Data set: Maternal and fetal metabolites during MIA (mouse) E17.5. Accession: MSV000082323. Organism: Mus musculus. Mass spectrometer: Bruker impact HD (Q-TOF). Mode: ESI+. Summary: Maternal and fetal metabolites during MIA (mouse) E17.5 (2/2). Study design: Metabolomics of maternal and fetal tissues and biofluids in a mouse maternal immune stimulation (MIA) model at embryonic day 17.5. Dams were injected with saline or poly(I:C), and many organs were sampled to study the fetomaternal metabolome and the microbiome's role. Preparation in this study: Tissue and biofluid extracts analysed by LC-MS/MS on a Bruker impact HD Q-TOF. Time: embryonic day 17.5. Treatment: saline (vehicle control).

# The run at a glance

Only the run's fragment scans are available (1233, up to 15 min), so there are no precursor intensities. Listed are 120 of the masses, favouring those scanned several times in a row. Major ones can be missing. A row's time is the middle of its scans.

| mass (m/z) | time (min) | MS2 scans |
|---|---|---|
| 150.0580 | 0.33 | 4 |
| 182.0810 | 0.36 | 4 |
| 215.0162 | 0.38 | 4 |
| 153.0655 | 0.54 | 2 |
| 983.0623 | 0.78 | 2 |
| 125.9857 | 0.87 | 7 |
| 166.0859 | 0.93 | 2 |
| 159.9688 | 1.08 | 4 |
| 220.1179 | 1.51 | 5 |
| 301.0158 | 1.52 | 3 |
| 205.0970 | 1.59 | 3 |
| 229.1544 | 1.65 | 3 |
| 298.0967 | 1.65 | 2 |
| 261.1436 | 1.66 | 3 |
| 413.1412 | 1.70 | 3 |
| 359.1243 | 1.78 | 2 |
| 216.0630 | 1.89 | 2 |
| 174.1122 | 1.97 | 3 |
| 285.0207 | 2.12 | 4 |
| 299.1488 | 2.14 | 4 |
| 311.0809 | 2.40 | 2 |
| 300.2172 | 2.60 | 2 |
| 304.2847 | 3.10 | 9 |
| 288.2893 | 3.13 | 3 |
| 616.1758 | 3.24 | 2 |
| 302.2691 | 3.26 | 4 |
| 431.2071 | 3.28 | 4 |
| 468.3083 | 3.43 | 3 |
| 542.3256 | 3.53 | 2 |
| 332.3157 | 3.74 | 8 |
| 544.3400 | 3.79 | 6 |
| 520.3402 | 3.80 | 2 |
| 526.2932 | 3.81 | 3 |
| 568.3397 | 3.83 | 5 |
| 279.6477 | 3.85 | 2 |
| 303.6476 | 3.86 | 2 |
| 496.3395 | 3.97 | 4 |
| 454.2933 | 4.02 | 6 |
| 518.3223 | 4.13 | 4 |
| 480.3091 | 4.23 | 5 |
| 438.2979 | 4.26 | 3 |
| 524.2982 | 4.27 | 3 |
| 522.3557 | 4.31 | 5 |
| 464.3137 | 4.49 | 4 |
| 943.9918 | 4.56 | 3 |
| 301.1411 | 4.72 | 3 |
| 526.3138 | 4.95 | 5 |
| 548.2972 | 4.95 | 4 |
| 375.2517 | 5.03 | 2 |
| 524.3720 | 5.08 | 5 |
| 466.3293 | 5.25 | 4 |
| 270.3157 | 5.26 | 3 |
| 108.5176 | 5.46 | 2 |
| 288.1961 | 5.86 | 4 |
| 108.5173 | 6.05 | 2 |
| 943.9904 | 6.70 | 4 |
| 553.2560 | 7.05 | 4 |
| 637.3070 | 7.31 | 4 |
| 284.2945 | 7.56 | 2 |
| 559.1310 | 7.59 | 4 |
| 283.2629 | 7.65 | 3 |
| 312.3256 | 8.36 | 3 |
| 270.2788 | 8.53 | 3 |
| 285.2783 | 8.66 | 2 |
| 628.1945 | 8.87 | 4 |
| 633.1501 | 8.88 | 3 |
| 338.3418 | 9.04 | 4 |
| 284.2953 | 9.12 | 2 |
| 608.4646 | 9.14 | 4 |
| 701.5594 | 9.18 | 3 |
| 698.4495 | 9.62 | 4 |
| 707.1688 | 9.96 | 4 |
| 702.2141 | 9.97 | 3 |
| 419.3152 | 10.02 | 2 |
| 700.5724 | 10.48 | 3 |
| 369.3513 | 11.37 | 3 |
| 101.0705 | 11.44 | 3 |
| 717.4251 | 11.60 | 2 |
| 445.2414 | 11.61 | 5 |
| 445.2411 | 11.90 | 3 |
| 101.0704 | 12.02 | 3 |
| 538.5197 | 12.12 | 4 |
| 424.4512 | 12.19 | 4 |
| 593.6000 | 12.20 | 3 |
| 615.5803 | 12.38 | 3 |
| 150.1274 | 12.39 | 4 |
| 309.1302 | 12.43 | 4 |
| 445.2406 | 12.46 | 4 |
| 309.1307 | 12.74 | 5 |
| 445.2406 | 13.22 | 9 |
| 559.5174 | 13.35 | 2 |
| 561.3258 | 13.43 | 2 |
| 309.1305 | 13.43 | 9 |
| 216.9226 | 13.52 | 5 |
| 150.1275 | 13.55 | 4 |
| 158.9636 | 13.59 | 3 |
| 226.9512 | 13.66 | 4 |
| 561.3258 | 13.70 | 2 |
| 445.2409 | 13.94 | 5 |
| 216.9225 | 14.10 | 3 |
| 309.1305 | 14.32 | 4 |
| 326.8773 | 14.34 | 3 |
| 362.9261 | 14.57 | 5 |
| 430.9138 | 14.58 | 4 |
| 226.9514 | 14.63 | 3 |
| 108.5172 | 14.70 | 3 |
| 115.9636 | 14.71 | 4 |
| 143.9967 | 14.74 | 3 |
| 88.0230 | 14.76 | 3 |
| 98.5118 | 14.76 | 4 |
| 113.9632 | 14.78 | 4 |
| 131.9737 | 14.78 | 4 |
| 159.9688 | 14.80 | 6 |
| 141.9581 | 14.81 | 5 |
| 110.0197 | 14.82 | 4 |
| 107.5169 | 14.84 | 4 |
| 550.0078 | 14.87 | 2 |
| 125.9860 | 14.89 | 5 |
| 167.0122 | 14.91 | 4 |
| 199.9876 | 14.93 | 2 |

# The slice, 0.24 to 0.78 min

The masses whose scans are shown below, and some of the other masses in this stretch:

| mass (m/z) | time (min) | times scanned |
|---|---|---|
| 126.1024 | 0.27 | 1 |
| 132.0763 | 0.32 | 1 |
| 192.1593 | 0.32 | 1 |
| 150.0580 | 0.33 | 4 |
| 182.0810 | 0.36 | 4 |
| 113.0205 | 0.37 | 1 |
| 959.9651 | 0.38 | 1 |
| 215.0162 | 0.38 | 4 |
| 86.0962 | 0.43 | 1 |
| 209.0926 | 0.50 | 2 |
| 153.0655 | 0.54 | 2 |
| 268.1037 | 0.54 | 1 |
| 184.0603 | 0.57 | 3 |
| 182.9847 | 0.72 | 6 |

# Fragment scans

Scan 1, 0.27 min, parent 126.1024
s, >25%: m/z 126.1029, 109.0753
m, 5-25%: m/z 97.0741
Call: Ion formula C6H12N3+; adduct and structure open.
Candidates for C6H11N3 [M+H]+, with the chance of each: 0.16 4-Methylhistamine, Cc1[nH]cnc1CCN | 0.14 1-Methylhistamine, Cn1cnc(CCN)c1 | 0.70 none of these
Fragment ions: 126.1029 C6H12N3+ precursor | 109.0753 C6H9N2+ (NH3 lost)

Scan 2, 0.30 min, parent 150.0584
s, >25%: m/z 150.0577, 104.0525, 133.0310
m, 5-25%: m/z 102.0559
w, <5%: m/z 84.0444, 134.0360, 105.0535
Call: C5H11NO2S, seen as [M+H]+; assigned to Methionine, CSCCC(N)C(=O)O.
Candidates for C5H11NO2S [M+H]+, with the chance of each: 0.91 Methionine, CSCCC(N)C(=O)O | 0.09 none of these
Fragment ions: 150.0577 C5H12NO2S+ precursor | 133.0310 C5H9O2S+ (NH3 lost) | 104.0525 C4H10NS+ (CH2O2 lost) | 102.0559 C4H8NO2+ (CH4S lost) | 84.0444 C4H6NO+

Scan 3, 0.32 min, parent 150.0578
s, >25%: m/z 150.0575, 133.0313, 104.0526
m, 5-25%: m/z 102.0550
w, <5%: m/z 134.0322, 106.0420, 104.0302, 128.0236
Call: C5H11NO2S, seen as [M+H]+; assigned to Methionine, CSCCC(N)C(=O)O. Likely class: Carboxylic acids and derivatives.
Candidates for C5H11NO2S [M+H]+, with the chance of each: 0.91 Methionine, CSCCC(N)C(=O)O | 0.09 none of these
Fragment ions: 150.0575 C5H12NO2S+ precursor | 133.0313 C5H9O2S+ (NH3 lost) | 104.0526 C4H10NS+ (CH2O2 lost) | 102.0550 C4H8NO2+ (CH4S lost)

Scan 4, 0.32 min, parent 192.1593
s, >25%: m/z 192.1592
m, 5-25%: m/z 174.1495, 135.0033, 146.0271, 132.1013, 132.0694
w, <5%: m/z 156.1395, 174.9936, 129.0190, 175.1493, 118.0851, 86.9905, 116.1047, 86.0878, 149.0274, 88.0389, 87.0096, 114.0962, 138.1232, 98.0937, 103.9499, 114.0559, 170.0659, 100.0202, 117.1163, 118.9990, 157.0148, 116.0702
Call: Tentatively Triisopropanolamine, CC(O)CN(CC(C)O)CC(C)O (C9H21NO3, [M+H]+).

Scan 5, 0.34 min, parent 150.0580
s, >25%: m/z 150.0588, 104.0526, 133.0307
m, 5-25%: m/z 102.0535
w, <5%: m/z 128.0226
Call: C5H11NO2S, seen as [M+H]+; assigned to Methionine, CSCCC(N)C(=O)O.
Candidates for C5H11NO2S [M+H]+, with the chance of each: 0.91 Methionine, CSCCC(N)C(=O)O | 0.09 none of these
Fragment ions: 150.0588 C5H12NO2S+ precursor | 133.0307 C5H9O2S+ (NH3 lost) | 104.0526 C4H10NS+ (CH2O2 lost)

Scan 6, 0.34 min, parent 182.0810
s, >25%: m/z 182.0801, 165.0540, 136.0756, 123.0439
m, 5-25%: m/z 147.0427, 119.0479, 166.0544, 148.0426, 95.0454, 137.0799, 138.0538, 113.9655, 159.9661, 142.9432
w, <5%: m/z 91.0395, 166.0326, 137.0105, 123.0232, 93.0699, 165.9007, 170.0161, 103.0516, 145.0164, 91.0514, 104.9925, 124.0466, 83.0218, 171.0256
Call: Level 3: C9H11NO3 | [M+H]+ | Tyrosine or isomer | NC(Cc1ccc(O)cc1)C(=O)O.
Fragment ions: 182.0801 C9H12NO3+ precursor | 165.0540 C9H9O3+ (NH3 lost) | 147.0427 C9H7O2+ (H2O + NH3 lost) | 136.0756 C8H10NO+ (CH2O2 lost) | 123.0439 C7H7O2+ (C2H5NO lost) | 119.0479 C8H7O+ (CH5NO2 lost)

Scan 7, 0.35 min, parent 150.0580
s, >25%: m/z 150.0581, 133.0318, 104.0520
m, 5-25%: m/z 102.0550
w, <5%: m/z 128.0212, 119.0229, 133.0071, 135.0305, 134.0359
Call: C5H11NO2S, seen as [M+H]+; assigned to Methionine, CSCCC(N)C(=O)O. Likely class: Carboxylic acids and derivatives.
Candidates for C5H11NO2S [M+H]+, with the chance of each: 0.90 Methionine, CSCCC(N)C(=O)O | 0.10 none of these
Fragment ions: 150.0581 C5H12NO2S+ precursor | 133.0318 C5H9O2S+ (NH3 lost) | 104.0520 C4H10NS+ (CH2O2 lost) | 102.0550 C4H8NO2+ (CH4S lost)

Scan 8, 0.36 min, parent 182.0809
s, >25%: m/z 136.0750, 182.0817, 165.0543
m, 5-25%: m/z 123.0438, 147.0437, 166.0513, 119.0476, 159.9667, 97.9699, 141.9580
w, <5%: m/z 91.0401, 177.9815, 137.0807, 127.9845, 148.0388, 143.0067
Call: C9H11NO3, seen as [M+H]+; assigned to Tyrosine, NC(Cc1ccc(O)cc1)C(=O)O.
Candidates for C9H11NO3 [M+H]+, with the chance of each: 0.91 Tyrosine, NC(Cc1ccc(O)cc1)C(=O)O | 0.09 none of these
Fragment ions: 182.0817 C9H12NO3+ precursor | 165.0543 C9H9O3+ (NH3 lost) | 147.0437 C9H7O2+ (H2O + NH3 lost) | 136.0750 C8H10NO+ tyrosine immonium | 123.0438 C7H7O2+ (C2H5NO lost) | 91.0401 C3H7O3+ (C6H5N lost)

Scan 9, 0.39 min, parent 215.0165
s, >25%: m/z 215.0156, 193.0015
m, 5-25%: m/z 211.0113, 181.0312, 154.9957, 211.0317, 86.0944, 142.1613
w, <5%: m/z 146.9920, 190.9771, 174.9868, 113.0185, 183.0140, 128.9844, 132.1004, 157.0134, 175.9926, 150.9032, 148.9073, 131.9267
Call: Ion formula C6H8NaO7+; adduct and structure open. Another ion of the same compound would help confirm this.

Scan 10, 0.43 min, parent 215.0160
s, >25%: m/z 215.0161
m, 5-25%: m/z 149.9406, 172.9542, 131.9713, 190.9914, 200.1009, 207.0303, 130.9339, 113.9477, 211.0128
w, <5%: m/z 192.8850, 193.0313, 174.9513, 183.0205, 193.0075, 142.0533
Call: Tentative composition C6H8NaO7+. Another ion of the same compound would help confirm this.

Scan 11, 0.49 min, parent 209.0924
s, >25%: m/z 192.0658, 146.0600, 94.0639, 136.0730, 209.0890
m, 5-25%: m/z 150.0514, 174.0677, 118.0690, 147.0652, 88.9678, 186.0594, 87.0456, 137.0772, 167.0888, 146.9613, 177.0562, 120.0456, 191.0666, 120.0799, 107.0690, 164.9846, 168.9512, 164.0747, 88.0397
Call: Ion C10H13N2O3+, likely [M+H]+ of C10H12N2O3; structure open.
Candidates for C10H12N2O3 [M+H]+, with the chance of each: 0.33 Kynurenine, Nc1ccccc1C(=O)CC(N)C(=O)O | 0.67 none of these
Fragment ions: 192.0658 C10H10NO3+ (NH3 lost) | 146.0600 C9H8NO+ (CH5NO2 lost) | 120.0799 C8H10N+ (C2H3NO3 lost) | 120.0456 C7H6NO+ (C3H7NO2 lost) | 94.0639 C6H8N+ | 88.0397 C3H6NO2+

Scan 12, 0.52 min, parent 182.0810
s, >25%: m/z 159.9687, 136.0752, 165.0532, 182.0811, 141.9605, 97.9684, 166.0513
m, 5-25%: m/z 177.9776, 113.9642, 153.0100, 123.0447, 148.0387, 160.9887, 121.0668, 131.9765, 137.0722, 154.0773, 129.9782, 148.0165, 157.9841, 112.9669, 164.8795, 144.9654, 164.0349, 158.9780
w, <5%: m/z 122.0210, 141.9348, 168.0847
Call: Ion formula C9H12NO3+; adduct and structure open. Much of the strong signal is not assigned to this ion.

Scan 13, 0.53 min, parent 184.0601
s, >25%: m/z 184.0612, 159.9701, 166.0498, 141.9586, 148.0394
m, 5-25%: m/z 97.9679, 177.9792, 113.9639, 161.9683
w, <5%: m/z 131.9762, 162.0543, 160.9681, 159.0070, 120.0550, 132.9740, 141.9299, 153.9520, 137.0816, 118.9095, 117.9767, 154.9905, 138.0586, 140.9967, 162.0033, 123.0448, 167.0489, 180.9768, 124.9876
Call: Ion C8H10NO4+, likely [M+H]+ of C8H9NO4; structure open.

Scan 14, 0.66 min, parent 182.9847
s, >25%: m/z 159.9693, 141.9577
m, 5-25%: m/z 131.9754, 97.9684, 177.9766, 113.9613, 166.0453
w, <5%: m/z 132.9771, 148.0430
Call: Reads as inorganic or metal-containing ion.

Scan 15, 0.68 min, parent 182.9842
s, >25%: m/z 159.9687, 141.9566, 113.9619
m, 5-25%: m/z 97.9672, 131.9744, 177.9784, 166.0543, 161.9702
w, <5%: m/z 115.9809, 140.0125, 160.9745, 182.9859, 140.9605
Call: Reads as inorganic or metal-containing ion.

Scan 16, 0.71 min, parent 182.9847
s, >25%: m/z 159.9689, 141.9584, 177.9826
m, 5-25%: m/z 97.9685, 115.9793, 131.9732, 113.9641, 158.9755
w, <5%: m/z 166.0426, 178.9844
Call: Reads as inorganic or metal-containing ion.

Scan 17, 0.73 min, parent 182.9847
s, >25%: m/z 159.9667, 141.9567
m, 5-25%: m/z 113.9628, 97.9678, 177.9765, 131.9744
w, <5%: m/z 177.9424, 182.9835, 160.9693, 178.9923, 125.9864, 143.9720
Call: Reads as inorganic or metal-containing ion.

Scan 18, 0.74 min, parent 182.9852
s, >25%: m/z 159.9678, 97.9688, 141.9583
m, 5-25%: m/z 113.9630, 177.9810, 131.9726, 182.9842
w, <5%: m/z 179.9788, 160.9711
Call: Reads as inorganic or metal-containing ion.

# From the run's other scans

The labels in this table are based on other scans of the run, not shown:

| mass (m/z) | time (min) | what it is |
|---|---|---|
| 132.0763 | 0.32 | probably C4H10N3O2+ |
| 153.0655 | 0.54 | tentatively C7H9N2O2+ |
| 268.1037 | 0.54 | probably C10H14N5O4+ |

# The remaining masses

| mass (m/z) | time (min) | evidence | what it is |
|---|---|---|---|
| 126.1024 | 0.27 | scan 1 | C6H12N3+ |
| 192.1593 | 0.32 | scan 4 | tentatively Triisopropanolamine, C9H21NO3 [M+H]+, usually a lab contaminant |
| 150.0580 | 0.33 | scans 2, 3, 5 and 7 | Methionine, C5H11NO2S [M+H]+ |
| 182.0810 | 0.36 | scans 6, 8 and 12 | Tyrosine, C9H11NO3 [M+H]+ |
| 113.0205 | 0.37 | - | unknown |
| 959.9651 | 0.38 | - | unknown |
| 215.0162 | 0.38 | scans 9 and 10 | probably C6H8NaO7+ |
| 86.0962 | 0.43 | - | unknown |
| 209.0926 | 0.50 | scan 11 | probably C10H12N2O3 [M+H]+ |
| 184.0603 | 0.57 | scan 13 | probably C8H9NO4 [M+H]+ |
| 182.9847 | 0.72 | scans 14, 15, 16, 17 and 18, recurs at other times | probably an inorganic or metal-containing ion (perhaps background, or a peak's tail) |